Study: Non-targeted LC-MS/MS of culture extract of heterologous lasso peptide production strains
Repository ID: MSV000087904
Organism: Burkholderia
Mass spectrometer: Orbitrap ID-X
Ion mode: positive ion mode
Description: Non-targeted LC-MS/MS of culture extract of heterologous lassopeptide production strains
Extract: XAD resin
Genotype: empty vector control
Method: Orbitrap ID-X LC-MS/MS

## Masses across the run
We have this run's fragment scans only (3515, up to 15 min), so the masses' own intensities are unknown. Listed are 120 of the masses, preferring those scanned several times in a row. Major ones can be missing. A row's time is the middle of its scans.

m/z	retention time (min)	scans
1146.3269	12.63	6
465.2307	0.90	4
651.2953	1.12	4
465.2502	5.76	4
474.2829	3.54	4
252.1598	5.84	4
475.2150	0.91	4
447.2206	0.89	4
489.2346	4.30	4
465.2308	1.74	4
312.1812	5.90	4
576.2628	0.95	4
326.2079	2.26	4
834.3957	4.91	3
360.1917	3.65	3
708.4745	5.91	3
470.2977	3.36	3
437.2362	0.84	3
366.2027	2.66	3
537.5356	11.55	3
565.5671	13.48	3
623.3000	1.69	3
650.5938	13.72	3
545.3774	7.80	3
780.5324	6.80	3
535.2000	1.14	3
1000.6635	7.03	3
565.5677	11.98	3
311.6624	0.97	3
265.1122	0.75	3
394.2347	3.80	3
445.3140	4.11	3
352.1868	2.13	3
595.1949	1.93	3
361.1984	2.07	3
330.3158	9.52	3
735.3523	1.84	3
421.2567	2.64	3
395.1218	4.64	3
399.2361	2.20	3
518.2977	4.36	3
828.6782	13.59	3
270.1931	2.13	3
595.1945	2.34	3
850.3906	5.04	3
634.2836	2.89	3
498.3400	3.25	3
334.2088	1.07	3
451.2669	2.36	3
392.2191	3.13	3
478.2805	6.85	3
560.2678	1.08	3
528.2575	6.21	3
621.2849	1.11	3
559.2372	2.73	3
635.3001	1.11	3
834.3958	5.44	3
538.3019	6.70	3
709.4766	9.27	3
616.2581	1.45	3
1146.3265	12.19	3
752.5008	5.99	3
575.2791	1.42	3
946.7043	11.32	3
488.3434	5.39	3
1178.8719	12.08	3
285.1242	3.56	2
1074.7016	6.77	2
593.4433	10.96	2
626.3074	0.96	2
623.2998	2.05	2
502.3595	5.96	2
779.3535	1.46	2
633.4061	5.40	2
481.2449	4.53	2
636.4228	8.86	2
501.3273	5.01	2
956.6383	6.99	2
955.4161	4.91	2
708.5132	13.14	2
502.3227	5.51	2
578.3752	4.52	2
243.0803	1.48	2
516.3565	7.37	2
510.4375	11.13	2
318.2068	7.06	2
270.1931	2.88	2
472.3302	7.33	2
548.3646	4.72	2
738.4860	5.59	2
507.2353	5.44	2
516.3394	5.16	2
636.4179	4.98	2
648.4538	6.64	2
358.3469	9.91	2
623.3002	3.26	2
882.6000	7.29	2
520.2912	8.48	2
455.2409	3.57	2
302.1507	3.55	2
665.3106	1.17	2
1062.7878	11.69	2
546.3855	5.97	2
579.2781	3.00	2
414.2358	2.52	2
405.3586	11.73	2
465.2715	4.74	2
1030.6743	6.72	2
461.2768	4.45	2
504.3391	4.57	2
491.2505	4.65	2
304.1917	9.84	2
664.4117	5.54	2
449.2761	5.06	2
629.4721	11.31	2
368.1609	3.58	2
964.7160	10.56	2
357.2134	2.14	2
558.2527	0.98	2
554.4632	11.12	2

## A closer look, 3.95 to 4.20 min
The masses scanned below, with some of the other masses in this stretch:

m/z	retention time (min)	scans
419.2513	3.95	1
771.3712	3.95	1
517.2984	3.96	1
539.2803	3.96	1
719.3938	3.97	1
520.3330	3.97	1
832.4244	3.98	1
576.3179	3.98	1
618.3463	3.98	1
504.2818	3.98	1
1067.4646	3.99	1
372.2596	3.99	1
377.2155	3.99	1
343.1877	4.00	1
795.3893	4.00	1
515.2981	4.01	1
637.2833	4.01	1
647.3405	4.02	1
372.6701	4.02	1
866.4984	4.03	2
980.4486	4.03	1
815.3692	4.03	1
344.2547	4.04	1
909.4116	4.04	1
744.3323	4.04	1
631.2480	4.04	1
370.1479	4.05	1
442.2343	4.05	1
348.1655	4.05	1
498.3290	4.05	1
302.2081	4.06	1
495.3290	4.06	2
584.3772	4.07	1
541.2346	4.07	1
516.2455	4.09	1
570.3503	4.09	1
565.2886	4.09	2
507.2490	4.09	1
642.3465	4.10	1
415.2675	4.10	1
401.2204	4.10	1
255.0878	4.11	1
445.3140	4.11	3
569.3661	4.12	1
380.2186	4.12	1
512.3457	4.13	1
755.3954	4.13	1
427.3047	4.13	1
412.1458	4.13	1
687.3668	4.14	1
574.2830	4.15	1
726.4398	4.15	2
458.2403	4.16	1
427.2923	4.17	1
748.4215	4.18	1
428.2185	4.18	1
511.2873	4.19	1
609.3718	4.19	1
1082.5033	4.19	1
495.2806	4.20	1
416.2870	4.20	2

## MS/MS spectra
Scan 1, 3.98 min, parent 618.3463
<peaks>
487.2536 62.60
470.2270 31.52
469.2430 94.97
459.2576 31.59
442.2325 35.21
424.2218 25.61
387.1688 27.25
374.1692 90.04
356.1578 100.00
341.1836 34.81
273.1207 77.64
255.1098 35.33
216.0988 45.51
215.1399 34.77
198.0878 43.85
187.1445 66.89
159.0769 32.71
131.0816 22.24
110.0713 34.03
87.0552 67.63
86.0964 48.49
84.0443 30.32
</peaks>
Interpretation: By mass alone: 159.0769 C6H11N2O3+, 131.0816 C5H11N2O2+, 110.0713 C5H8N3+, 87.0552 C3H7N2O+, 86.0964 C5H12N+, 84.0443 C4H6NO+. Commonly read as 110.0713 (histidine immonium), 86.0964 (leucine or isoleucine immonium), 84.0443 (glutamate or glutamine fragment), though other structures fit.

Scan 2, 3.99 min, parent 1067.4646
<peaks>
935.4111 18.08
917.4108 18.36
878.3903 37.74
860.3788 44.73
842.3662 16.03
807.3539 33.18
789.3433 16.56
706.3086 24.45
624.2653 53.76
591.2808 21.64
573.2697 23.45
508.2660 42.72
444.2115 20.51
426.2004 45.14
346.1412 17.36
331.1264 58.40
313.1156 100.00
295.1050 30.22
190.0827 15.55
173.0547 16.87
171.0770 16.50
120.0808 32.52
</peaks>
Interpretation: By mass alone: 171.0770 C7H11N2O3+, 120.0808 C8H10N+. Commonly read as 120.0808 (phenylalanine immonium), though other structures fit.

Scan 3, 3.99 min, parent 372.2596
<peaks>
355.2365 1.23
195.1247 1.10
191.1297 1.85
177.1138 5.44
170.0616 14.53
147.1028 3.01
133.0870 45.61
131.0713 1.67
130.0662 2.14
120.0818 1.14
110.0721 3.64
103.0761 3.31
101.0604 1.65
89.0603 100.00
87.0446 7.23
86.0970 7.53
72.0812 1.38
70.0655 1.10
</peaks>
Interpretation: Likely formula C16H34O8 ([M+NH4]+, ion C16H38NO8+). Estimated probability 0.97. Class: Organooxygen compounds.
Peak formulas, by exact mass: 87.0446 C4H7O2+; 89.0603 C4H9O2+
Candidates for C16H34O8 [M+NH4]+, with the chance of each: COCCOCCOCCOCCOCCOCCOCCOC (0.08); CC(O)COC(C)COCCOCCOCCOCCOCCO (in silico) (0.06); OCCCOCCOCCOCCOCCOCCOCCCO (0.04); not listed (0.82)

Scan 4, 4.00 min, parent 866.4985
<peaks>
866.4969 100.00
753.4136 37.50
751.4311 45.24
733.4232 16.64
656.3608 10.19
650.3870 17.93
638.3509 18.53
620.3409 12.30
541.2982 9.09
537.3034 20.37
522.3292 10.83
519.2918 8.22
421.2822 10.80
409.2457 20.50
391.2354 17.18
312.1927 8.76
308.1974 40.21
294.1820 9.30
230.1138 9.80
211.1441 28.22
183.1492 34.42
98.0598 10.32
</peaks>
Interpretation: Composition C40H68N9O12+; not identified further. Estimated probability 0.95. Class: Polypeptides.
Peak formulas, by exact mass: 98.0598 C5H8NO+; 183.1492 C10H19N2O+; 211.1441 C11H19N2O2+; 230.1138 C9H16N3O4+; 294.1820 C15H24N3O3+; 308.1974 C16H26N3O3+; 638.3509 C29H48N7O9+; 656.3608 C29H50N7O10+; 733.4232 C35H57N8O9+; 753.4136 C34H57N8O11+; 866.4969 C40H68N9O12+ (precursor)

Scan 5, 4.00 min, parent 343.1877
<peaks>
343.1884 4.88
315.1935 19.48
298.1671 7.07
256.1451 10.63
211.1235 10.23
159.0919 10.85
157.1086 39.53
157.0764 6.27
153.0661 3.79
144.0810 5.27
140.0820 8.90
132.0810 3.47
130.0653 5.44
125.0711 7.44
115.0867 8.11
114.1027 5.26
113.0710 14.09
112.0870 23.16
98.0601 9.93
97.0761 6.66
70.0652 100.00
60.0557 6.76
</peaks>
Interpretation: Ion formula probably C17H23N6O2+. Estimated probability 0.52.
Peak formulas, by exact mass: 70.0652 C4H8N+; 97.0761 C5H9N2+; 98.0601 C5H8NO+; 112.0870 C5H10N3+; 113.0710 C5H9N2O+; 114.1027 C5H12N3+; 115.0867 C5H11N2O+; 125.0711 C6H9N2O+; 130.0653 C9H8N+; 140.0820 C6H10N3O+; 144.0810 C10H10N+; 157.0764 C10H9N2+; 157.1086 C6H13N4O+; 159.0919 C10H11N2+; 211.1235 C14H15N2+; 256.1451 C15H18N3O+; 298.1671 C16H20N5O+; 315.1935 C16H23N6O+; 343.1884 C17H23N6O2+ (precursor)

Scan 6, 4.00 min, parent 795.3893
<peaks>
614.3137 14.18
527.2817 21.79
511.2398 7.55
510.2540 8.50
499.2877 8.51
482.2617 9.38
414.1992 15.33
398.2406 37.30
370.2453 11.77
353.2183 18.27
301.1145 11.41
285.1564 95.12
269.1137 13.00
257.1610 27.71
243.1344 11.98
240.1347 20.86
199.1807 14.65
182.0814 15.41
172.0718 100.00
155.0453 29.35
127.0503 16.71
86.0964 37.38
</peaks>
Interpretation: Ion formula probably C35H55N8O13+. This ion alone may not settle the call. Estimated probability 0.71.
Peak formulas, by exact mass: 86.0964 C5H12N+; 127.0503 C5H7N2O2+; 155.0453 C6H7N2O3+; 172.0718 C6H10N3O3+; 182.0814 C9H12NO3+; 199.1807 C11H23N2O+; 240.1347 C11H18N3O3+; 243.1344 C11H19N2O4+; 257.1610 C11H21N4O3+; 269.1137 C12H17N2O5+; 301.1145 C11H17N4O6+; 370.2453 C17H32N5O4+; 398.2406 C18H32N5O5+; 414.1992 C17H28N5O7+; 482.2617 C22H36N5O7+; 614.3137 C26H44N7O10+

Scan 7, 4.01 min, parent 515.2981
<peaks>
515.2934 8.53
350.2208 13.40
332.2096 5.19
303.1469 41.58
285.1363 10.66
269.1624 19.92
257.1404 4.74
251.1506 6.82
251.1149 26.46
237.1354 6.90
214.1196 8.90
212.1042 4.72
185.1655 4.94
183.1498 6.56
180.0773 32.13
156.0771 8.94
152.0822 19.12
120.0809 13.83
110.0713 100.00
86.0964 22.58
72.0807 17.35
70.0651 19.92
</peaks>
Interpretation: Ion formula probably C26H39N6O5+. Estimated probability 0.57. Class: Polypeptides.
Peak formulas, by exact mass: 70.0651 C4H8N+; 72.0807 C4H10N+; 86.0964 C5H12N+; 110.0713 C5H8N3+; 120.0809 C8H10N+; 152.0822 C7H10N3O+; 156.0771 C6H10N3O2+; 180.0773 C8H10N3O2+; 183.1498 C10H19N2O+; 185.1655 C10H21N2O+; 214.1196 C9H16N3O3+; 237.1354 C11H17N4O2+; 251.1149 C11H15N4O3+; 251.1506 C12H19N4O2+; 257.1404 C14H17N4O+; 269.1624 C14H23NO4+•; 285.1363 C17H19NO3+•; 303.1469 C17H21NO4+•; 515.2934 C26H39N6O5+ (precursor)

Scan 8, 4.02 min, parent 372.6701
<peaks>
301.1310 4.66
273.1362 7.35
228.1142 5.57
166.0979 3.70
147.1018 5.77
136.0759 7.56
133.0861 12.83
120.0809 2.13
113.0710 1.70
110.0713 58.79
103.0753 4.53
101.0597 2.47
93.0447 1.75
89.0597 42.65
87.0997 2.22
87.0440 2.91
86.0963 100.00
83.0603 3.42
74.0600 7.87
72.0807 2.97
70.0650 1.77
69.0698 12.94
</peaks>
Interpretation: By mass alone: 147.1018 C7H15O3+, 136.0759 C8H10NO+, 110.0713 C5H8N3+, 89.0597 C4H9O2+, 86.0963 C5H12N+, 74.0600 C3H8NO+, 69.0698 C5H9+. Commonly read as 110.0713 (histidine immonium), 89.0597 (polyethylene glycol unit), 86.0963 (leucine or isoleucine immonium), though other structures fit.

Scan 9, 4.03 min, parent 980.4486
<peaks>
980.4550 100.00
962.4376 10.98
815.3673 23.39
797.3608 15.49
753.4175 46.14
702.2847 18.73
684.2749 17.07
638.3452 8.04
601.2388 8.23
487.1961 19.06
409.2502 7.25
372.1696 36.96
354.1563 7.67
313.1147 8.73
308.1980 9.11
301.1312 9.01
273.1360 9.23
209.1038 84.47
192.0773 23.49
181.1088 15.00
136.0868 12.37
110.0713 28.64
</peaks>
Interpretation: Neutral losses: H2O to 962.4376. By mass alone: 136.0868 C7H10N3+, 110.0713 C5H8N3+. Commonly read as 110.0713 (histidine immonium), though other structures fit.

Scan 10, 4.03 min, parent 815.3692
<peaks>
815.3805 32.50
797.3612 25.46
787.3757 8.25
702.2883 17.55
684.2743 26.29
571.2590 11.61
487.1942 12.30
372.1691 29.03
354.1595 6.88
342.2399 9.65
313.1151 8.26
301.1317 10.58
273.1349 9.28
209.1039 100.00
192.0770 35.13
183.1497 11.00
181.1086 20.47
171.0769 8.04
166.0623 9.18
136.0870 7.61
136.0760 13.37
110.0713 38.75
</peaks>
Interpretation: By mass alone: 171.0769 C7H11N2O3+, 136.0870 C7H10N3+, 136.0760 C8H10NO+, 110.0713 C5H8N3+. Commonly read as 110.0713 (histidine immonium), though other structures fit.

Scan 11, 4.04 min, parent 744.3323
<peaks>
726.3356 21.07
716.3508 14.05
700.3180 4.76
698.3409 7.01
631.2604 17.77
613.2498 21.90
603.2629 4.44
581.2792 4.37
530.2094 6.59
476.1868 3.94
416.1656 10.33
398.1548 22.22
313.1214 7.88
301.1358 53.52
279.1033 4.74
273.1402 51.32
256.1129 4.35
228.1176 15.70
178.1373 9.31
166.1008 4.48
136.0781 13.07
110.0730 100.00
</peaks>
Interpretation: Ion formula probably C33H46N9O11+. Estimated probability 0.56.
Peak formulas, by exact mass: 273.1402 C7H21N4O7+; 301.1358 C8H21N4O8+; 416.1656 C17H26N3O9+; 613.2498 C30H37N4O10+

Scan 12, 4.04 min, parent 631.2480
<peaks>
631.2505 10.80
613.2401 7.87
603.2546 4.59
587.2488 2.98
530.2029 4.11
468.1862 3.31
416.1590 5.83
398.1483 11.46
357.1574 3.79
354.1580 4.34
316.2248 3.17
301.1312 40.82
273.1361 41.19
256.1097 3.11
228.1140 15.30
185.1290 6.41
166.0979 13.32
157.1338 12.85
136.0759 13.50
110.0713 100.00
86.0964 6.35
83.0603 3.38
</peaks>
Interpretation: By mass alone: 166.0979 C8H12N3O+, 157.1338 C8H17N2O+, 136.0759 C8H10NO+, 110.0713 C5H8N3+, 86.0964 C5H12N+. Commonly read as 110.0713 (histidine immonium), though other structures fit.

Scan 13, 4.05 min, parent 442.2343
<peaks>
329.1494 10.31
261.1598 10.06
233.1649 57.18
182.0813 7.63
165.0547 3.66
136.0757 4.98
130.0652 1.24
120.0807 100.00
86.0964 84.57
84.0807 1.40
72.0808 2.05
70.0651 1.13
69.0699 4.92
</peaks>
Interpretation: Composition C24H32N3O5+; not identified further. Estimated probability 1.00.
Peak formulas, by exact mass: 69.0699 C5H9+; 86.0964 C5H12N+; 120.0807 C8H10N+; 136.0757 C8H10NO+; 182.0813 C9H12NO3+; 233.1649 C14H21N2O+; 261.1598 C15H21N2O2+; 329.1494 C18H21N2O4+

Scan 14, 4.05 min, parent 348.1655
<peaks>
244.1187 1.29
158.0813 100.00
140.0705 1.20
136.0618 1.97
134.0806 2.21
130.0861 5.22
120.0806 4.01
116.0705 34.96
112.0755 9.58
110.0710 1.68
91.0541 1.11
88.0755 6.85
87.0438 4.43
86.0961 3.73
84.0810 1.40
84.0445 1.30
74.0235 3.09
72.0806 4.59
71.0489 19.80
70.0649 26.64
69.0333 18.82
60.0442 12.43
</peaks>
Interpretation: Ion formula probably C15H26NO8+. Estimated probability 0.55.
Peak formulas, by exact mass: 60.0442 C2H6NO+; 69.0333 C4H5O+; 70.0649 C4H8N+; 71.0489 C4H7O+; 72.0806 C4H10N+; 87.0438 C4H7O2+; 88.0755 C4H10NO+; 112.0755 C6H10NO+; 116.0705 C5H10NO2+; 120.0806 C8H10N+; 130.0861 C6H12NO2+; 158.0813 C7H12NO3+

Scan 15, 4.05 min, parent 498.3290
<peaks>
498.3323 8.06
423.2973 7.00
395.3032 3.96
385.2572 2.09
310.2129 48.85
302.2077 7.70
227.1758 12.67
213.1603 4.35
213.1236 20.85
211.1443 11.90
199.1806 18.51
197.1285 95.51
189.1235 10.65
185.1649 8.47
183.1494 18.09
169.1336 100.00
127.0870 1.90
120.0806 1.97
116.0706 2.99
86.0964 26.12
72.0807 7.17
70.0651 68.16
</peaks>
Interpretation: Likely formula C24H43N5O6 ([M+H]+, ion C24H44N5O6+). Estimated probability 0.98. Class: Polypeptides.
Peak formulas, by exact mass: 70.0651 C4H8N+; 72.0807 C4H10N+; 86.0964 C5H12N+; 169.1336 C9H17N2O+; 183.1494 C10H19N2O+; 185.1649 C10H21N2O+; 189.1235 C8H17N2O3+; 197.1285 C10H17N2O2+; 199.1806 C11H23N2O+; 211.1443 C11H19N2O2+; 213.1236 C10H17N2O3+; 213.1603 C11H21N2O2+; 227.1758 C12H23N2O2+; 302.2077 C14H28N3O4+; 310.2129 C16H28N3O3+; 423.2973 C22H39N4O4+; 498.3323 C24H44N5O6+ (precursor)

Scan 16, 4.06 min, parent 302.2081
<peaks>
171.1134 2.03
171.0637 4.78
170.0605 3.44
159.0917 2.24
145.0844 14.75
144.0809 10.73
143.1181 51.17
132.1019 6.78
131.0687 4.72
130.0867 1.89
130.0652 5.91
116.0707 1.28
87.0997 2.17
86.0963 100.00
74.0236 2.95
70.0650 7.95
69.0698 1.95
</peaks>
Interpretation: Likely formula C14H27N3O4 ([M+H]+, ion C14H28N3O4+). Estimated probability 0.97.
Peak formulas, by exact mass: 70.0650 C4H8N+; 86.0963 C5H12N+; 130.0652 C9H8N+; 132.1019 C6H14NO2+; 143.1181 C7H15N2O+; 144.0809 C10H10N+
Candidates for C14H27N3O4 [M+H]+, with the chance of each: CC(C)CC(N)C(=O)NCC(=O)NC(CC(C)C)C(=O)O (0.13); Leu-Gly-Ile, CCC(C)C(NC(=O)CNC(=O)C(N)CC(C)C)C(=O)O (0.08); Ile-Gly-Leu, CCC(C)C(N)C(=O)NCC(=O)NC(CC(C)C)C(=O)O (0.07); Ile-Gly-Ile, CCC(C)C(N)C(=O)NCC(=O)NC(C(=O)O)C(C)CC (0.05); not listed (0.67)

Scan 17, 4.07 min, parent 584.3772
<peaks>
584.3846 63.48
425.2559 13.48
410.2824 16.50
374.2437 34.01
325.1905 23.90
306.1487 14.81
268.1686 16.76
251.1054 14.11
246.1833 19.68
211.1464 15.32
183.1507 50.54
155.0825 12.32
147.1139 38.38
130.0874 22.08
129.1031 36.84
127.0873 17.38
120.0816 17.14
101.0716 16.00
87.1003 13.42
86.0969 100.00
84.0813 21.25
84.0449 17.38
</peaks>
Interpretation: By mass alone: 101.0716 C4H9N2O+, 86.0969 C5H12N+, 84.0813 C5H10N+, 84.0449 C4H6NO+. Commonly read as 86.0969 (leucine or isoleucine immonium), 84.0813 (lysine or pipecolate immonium), 84.0449 (glutamate or glutamine fragment), though other structures fit.

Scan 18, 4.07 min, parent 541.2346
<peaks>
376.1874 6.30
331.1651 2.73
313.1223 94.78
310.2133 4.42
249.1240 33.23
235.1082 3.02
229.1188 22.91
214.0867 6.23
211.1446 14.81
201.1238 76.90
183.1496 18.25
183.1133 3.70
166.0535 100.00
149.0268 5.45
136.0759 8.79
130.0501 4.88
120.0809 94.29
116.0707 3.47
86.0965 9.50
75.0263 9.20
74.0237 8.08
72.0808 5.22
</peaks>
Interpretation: Ion formula probably C24H37N4O8S+. Estimated probability 0.78. Class: Polypeptides.
Peak formulas, by exact mass: 72.0808 C4H10N+; 74.0237 C2H4NO2+; 75.0263 C3H7S+; 86.0965 C5H12N+; 120.0809 C8H10N+; 130.0501 C5H8NO3+; 136.0759 C8H10NO+; 149.0268 C5H9O3S+; 166.0535 C5H12NO3S+; 183.1496 C10H19N2O+; 201.1238 C9H17N2O3+; 211.1446 C11H19N2O2+; 229.1188 C10H17N2O4+; 249.1240 C13H17N2O3+; 310.2133 C16H28N3O3+; 376.1874 C19H26N3O5+

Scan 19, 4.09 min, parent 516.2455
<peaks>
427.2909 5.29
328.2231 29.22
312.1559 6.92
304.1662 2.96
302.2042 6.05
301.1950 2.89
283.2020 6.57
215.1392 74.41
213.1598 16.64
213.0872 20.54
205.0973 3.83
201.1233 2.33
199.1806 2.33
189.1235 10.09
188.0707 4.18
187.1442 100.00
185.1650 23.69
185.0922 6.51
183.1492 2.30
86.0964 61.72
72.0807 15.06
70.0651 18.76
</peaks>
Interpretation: By mass alone: 86.0964 C5H12N+, 72.0807 C4H10N+, 70.0651 C4H8N+. Commonly read as 86.0964 (leucine or isoleucine immonium), 70.0651 (proline immonium), though other structures fit.

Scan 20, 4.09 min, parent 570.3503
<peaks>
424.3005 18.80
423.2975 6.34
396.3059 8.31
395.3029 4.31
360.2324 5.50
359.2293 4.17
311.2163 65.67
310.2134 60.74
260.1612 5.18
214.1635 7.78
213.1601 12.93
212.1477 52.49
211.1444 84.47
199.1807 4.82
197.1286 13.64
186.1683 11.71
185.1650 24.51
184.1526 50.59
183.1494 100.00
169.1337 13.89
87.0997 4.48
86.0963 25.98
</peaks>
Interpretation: Ion formula probably C27H48N5O8+. Estimated probability 0.59.
Peak formulas, by exact mass: 86.0963 C5H12N+; 169.1337 C9H17N2O+; 183.1494 C10H19N2O+; 185.1650 C10H21N2O+; 197.1286 C10H17N2O2+; 199.1807 C11H23N2O+; 211.1444 C11H19N2O2+; 213.1601 C11H21N2O2+; 260.1612 C11H22N3O4+; 310.2134 C16H28N3O3+; 359.2293 C16H31N4O5+; 360.2324 C25H30NO+; 395.3029 C21H39N4O3+; 396.3059 C18H42N3O6+; 423.2975 C22H39N4O4+; 424.3005 C19H42N3O7+
Candidates for C27H47N5O8 [M+H]+, with the chance of each: CC(C)CC(NC(=O)C(CC(C)C)NC(=O)C1CCCN1C(=O)C(N)C(C)C)C(=O)NC(CCC(=O)O)C(=O)O (0.11); CCC(C)C(NC(=O)C1CCCN1)C(=O)NC(C(=O)NC(C(=O)NC(CCC(=O)O)C(=O)O)C(C)C)C(C)CC (0.11); CCC(C)C(NC(=O)C(CCC(=O)O)NC(=O)C(NC(=O)C(NC(=O)C1CCCN1)C(C)CC)C(C)C)C(=O)O (in silico) (0.04); not listed (0.74)

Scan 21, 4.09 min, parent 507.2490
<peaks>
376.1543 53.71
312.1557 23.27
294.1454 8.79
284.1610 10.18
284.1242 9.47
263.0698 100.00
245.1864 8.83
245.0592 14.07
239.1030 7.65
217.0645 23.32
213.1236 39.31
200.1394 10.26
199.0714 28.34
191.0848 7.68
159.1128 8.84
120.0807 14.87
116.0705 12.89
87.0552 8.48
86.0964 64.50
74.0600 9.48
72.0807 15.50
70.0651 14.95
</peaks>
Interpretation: Likely formula C21H38N4O8S ([M+H]+, ion C21H39N4O8S+). Estimated probability 0.74.
Peak formulas, by exact mass: 70.0651 C4H8N+; 72.0807 C4H10N+; 74.0600 C3H8NO+; 86.0964 C5H12N+; 87.0552 C3H7N2O+; 116.0705 C5H10NO2+; 120.0807 C8H10N+; 159.1128 C7H15N2O2+; 199.0714 C8H11N2O4+; 200.1394 C9H18N3O2+; 213.1236 C10H17N2O3+; 239.1030 C11H15N2O4+; 245.1864 C12H25N2O3+; 284.1242 C12H18N3O5+; 284.1610 C13H22N3O4+; 294.1454 C14H20N3O4+; 312.1557 C14H22N3O5+; 376.1543 C15H26N3O6S+
Candidates for C21H38N4O8S [M+H]+, with the chance of each: CCC(C)C(NC(=O)C(NC(=O)C(CCS(C)=O)NC(=O)C(N)CC(=O)O)C(C)CC)C(=O)O (in silico) (0.11); CCC(C)C(NC(=O)C(CC(=O)O)NC(=O)C(CCS(C)=O)NC(=O)C(N)CC(C)C)C(=O)O (in silico) (0.04); not listed (0.85)

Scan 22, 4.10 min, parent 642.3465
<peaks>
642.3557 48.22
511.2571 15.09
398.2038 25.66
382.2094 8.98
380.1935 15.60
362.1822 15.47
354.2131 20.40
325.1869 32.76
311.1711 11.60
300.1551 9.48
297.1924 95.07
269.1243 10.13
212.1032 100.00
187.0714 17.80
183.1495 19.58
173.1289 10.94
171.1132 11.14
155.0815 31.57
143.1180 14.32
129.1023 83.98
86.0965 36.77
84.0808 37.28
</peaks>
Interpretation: Ion formula probably C28H48N7O10+. The call may need more than this one scan. Estimated probability 0.62.
Peak formulas, by exact mass: 84.0808 C5H10N+; 86.0965 C5H12N+; 129.1023 C6H13N2O+; 143.1180 C7H15N2O+; 155.0815 C7H11N2O2+; 171.1132 C8H15N2O2+; 173.1289 C8H17N2O2+; 183.1495 C10H19N2O+; 187.0714 C7H11N2O4+; 212.1032 C9H14N3O3+; 269.1243 C11H17N4O4+; 297.1924 C14H25N4O3+; 300.1551 C13H22N3O5+; 380.1935 C17H26N5O5+; 382.2094 C17H28N5O5+; 511.2571 C27H35N4O6+

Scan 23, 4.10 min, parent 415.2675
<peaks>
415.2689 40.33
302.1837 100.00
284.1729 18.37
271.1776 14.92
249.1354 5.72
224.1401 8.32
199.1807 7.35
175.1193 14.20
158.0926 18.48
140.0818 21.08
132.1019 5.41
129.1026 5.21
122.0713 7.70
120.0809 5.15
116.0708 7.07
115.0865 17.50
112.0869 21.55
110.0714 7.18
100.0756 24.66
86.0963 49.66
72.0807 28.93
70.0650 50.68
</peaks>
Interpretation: By mass alone: 158.0926 C6H12N3O2+, 140.0818 C6H10N3O+, 132.1019 C6H14NO2+, 129.1026 C6H13N2O+, 122.0713 C6H8N3+, 120.0809 C8H10N+, 116.0708 C5H10NO2+, 115.0865 C5H11N2O+, 112.0869 C5H10N3+, 110.0714 C5H8N3+, 100.0756 C5H10NO+, 86.0963 C5H12N+, 72.0807 C4H10N+, 70.0650 C4H8N+. Commonly read as 86.0963 (leucine or isoleucine immonium), 70.0650 (proline immonium), though other structures fit. Formula candidates: C18H35N6O5+, score 0.22. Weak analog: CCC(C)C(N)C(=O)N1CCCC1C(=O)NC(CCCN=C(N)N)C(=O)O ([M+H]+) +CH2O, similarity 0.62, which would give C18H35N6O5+.

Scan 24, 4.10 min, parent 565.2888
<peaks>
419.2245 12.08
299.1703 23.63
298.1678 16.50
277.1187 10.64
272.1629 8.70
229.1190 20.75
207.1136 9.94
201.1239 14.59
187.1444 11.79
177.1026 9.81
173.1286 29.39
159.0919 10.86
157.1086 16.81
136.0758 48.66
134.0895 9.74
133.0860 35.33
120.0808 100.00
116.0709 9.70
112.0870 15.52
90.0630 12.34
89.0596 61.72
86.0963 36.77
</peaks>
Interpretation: Ion formula probably C28H37N8O5+. This scan alone may not settle the call. Estimated probability 0.86.
Peak formulas, by exact mass: 86.0963 C5H12N+; 112.0870 C5H10N3+; 116.0709 C5H10NO2+; 120.0808 C8H10N+; 136.0758 C8H10NO+; 157.1086 C6H13N4O+; 159.0919 C10H11N2+; 173.1286 C8H17N2O2+; 177.1026 C10H13N2O+; 187.1444 C9H19N2O2+; 201.1239 C9H17N2O3+; 207.1136 C11H15N2O2+; 272.1629 C13H18N7+; 277.1187 C14H17N2O4+; 298.1678 C18H22N2O2+•; 299.1703 C11H21N7O3+•

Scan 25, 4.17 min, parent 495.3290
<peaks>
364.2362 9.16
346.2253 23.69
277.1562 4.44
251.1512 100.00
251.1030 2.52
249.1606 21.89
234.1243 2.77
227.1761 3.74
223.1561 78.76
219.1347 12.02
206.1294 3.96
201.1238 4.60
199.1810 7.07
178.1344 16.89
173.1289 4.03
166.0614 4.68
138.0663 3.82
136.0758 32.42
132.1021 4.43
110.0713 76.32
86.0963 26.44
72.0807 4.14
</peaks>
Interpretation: Likely formula C24H42N6O5 ([M+H]+, ion C24H43N6O5+). Estimated probability 0.83.
Peak formulas, by exact mass: 72.0807 C4H10N+; 86.0963 C5H12N+; 110.0713 C5H8N3+; 132.1021 C6H14NO2+; 136.0758 C8H10NO+; 166.0614 C7H8N3O2+; 173.1289 C8H17N2O2+; 178.1344 C10H16N3+; 199.1810 C11H23N2O+; 201.1238 C9H17N2O3+; 223.1561 C11H19N4O+; 249.1606 C14H21N2O2+; 251.1512 C12H19N4O2+; 346.2253 C20H30N2O3+•

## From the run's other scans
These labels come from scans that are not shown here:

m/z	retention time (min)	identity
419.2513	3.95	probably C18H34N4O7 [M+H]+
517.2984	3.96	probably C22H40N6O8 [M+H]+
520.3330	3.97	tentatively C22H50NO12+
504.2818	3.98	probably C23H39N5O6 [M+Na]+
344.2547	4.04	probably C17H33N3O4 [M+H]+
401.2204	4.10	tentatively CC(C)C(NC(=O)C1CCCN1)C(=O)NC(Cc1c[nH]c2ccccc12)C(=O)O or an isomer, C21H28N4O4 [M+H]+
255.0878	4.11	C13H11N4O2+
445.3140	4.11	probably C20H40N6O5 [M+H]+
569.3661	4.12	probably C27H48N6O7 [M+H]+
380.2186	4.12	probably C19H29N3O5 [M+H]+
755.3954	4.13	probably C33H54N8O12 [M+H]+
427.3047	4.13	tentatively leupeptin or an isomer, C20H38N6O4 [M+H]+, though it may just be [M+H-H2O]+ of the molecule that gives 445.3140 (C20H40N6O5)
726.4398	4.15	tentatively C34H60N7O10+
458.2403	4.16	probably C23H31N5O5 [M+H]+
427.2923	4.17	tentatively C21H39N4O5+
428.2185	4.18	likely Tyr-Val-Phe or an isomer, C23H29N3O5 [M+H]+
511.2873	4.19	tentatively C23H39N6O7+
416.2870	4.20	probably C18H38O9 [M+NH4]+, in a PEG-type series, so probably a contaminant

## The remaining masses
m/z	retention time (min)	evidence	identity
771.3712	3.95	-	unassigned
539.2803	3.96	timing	probably [M+Na]+ of the molecule that gives 517.2984 (C22H40N6O8)
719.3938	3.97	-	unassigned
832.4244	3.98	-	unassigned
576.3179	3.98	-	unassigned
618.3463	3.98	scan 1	unassigned
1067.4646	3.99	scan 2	unassigned
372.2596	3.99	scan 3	probably C16H34O8 [M+NH4]+
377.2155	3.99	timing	probably [M+Na]+ of the molecule that gives 372.2596 (C16H34O8)
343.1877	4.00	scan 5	tentatively C17H23N6O2+
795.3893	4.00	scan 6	tentatively C35H55N8O13+
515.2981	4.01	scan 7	tentatively C26H39N6O5+
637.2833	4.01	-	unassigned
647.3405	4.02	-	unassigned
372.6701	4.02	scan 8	unassigned
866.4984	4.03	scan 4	C40H68N9O12+
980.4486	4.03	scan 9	unassigned
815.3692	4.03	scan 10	unassigned
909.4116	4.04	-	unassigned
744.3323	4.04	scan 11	tentatively C33H46N9O11+
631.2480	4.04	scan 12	unassigned
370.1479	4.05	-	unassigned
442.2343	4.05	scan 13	C24H32N3O5+
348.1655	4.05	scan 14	tentatively C15H26NO8+
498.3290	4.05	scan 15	probably C24H43N5O6 [M+H]+
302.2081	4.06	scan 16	probably C14H27N3O4 [M+H]+
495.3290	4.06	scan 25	probably C24H42N6O5 [M+H]+
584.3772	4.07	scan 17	unassigned
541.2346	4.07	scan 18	tentatively C24H37N4O8S+
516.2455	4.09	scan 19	unassigned
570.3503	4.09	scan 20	tentatively C27H48N5O8+
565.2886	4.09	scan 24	tentatively C28H37N8O5+
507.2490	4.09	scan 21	probably C21H38N4O8S [M+H]+
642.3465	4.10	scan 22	tentatively C28H48N7O10+
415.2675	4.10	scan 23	unassigned
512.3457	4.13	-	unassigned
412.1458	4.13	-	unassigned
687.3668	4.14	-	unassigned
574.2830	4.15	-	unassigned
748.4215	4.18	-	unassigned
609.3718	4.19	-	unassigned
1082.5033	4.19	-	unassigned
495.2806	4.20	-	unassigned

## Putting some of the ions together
- At 3.96 min, 2 masses probably come from one molecule, C22H40N6O8: 517.2984 [M+H]+ and 539.2803 [M+Na]+.
- At 3.99 min, 2 masses probably come from one molecule, C16H34O8: 372.2596 [M+NH4]+ and 377.2155 [M+Na]+.